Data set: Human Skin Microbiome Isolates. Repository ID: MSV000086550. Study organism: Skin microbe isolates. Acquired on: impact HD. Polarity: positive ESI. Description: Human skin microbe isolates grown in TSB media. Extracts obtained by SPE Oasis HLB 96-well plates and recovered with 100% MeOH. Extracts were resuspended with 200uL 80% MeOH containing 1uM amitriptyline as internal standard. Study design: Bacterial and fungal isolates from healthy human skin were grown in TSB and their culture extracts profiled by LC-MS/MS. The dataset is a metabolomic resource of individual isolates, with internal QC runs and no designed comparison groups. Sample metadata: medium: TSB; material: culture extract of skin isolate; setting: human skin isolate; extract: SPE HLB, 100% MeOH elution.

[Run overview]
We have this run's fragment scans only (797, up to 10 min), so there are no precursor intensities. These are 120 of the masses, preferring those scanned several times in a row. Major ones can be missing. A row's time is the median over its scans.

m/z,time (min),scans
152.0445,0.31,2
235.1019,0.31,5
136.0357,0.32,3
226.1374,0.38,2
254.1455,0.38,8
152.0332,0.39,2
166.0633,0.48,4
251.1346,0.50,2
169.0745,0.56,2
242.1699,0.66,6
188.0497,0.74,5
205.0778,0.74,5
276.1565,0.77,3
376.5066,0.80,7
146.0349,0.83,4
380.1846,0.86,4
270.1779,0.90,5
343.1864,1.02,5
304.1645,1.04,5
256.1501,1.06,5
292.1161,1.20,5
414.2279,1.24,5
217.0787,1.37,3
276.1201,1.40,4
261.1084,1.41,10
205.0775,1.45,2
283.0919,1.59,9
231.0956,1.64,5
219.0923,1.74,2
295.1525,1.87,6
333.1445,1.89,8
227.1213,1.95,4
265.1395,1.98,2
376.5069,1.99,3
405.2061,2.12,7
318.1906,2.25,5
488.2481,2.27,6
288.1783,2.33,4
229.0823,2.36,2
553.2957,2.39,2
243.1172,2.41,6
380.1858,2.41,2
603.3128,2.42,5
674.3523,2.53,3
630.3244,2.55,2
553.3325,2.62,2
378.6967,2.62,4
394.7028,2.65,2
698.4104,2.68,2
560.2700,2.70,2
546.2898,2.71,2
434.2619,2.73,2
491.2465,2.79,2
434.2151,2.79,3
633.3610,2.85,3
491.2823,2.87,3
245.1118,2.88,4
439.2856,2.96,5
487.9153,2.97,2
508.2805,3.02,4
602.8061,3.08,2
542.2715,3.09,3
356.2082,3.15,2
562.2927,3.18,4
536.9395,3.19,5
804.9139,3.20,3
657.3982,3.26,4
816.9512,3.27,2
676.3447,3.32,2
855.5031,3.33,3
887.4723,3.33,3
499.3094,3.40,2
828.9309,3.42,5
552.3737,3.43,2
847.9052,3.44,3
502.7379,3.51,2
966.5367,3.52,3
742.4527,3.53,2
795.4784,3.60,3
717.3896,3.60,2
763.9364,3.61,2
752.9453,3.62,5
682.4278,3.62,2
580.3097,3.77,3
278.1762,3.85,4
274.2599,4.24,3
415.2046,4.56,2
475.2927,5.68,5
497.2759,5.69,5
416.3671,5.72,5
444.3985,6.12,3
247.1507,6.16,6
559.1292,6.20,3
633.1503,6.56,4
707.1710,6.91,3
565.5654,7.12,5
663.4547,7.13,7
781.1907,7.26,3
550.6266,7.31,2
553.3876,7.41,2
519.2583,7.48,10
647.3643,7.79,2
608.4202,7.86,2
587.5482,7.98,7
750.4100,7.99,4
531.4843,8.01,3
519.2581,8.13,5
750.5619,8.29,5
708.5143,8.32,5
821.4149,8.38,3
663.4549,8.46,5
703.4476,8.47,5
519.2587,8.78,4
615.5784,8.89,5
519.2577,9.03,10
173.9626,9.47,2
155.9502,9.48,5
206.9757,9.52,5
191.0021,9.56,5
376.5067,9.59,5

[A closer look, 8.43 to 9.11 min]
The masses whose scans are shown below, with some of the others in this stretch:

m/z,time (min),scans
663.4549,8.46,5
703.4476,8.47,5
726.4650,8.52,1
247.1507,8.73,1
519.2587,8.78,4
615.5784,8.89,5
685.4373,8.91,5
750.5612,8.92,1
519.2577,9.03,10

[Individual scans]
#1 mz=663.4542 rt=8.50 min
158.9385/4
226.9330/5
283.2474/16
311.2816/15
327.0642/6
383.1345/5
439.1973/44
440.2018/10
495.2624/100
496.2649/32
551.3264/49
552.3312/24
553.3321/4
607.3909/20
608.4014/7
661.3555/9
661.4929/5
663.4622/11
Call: Composition C42H64O4P+; not identified further. This scan alone may not settle the call.

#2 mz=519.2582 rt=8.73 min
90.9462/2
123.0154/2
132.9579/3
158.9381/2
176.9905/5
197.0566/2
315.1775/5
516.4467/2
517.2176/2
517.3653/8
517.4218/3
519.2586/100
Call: Composition C27H34F3N4O3+; not identified further. This scan alone may not settle the call.

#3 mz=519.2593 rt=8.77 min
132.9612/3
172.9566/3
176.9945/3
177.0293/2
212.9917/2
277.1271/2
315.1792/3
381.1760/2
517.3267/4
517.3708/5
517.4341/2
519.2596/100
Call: Composition C27H34F3N4O3+; not identified further. This scan alone may not settle the call.

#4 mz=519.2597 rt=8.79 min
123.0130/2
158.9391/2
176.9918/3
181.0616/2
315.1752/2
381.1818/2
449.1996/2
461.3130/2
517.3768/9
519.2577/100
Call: Ion formula probably C27H34F3N4O3+. This scan alone may not settle the call.

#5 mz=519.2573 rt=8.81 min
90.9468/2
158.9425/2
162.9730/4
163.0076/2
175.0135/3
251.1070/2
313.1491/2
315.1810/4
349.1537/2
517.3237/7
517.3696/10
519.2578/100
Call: Ion formula probably C27H34F3N4O3+. This scan alone may not settle the call.

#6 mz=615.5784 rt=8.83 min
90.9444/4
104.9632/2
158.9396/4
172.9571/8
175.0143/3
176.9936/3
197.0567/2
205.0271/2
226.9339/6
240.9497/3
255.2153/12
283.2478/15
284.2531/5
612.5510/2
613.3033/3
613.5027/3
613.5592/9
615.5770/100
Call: Reads as inorganic or metal-containing ion. Confidence 0.80.

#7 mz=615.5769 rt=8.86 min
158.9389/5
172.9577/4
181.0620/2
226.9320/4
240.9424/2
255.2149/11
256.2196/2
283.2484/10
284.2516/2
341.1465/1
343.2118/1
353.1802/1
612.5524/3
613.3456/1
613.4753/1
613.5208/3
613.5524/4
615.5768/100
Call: Reads as inorganic or metal-containing ion. Confidence 0.80.

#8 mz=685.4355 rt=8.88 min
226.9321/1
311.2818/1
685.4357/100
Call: Composition C42H63NaO4P+; not identified further. Another ion of the same compound would help confirm this.

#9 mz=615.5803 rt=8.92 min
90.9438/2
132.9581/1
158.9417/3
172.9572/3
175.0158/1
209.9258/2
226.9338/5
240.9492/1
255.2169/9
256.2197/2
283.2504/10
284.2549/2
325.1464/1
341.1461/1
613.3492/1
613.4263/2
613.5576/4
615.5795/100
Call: Reads as inorganic or metal-containing ion. Confidence 0.80.

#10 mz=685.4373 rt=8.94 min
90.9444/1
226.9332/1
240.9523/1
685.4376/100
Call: Ion formula probably C42H63NaO4P+. Another ion of the same compound would help confirm this.

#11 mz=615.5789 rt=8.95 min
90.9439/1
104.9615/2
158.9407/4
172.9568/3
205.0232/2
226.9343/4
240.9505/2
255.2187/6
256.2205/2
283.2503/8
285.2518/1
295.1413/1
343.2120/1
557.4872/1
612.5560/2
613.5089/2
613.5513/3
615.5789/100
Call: Ion formula probably C38H76N2NaO2+. This scan alone may not settle the call.

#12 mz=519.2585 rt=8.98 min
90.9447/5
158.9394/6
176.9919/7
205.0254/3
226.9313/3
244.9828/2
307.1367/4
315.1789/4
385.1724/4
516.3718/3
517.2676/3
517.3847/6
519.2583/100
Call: Ion formula probably C27H34F3N4O3+. This scan alone may not settle the call.

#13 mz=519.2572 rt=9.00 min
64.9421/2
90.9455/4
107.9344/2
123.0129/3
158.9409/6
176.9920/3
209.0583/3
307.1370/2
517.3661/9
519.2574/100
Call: Ion formula probably C27H34F3N4O3+. This scan alone may not settle the call.

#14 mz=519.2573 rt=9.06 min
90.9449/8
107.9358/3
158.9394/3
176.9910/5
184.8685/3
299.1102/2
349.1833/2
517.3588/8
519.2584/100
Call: Ion formula probably C26H40NaO9+. This scan alone may not settle the call.

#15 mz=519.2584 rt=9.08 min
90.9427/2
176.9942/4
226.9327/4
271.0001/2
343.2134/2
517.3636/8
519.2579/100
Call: Ion formula probably C27H34F3N4O3+.

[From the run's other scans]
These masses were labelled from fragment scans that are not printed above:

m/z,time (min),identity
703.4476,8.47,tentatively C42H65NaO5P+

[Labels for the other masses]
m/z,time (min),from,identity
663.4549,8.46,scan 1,probably C42H64O4P+
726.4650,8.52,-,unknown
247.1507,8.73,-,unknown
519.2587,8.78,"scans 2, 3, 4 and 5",probably C27H34F3N4O3+
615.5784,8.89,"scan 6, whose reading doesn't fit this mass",unknown
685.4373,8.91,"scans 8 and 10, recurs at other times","probably C42H63NaO4P+ (perhaps background, or a peak's tail)"
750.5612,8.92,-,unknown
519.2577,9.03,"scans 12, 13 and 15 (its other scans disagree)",tentatively C27H34F3N4O3+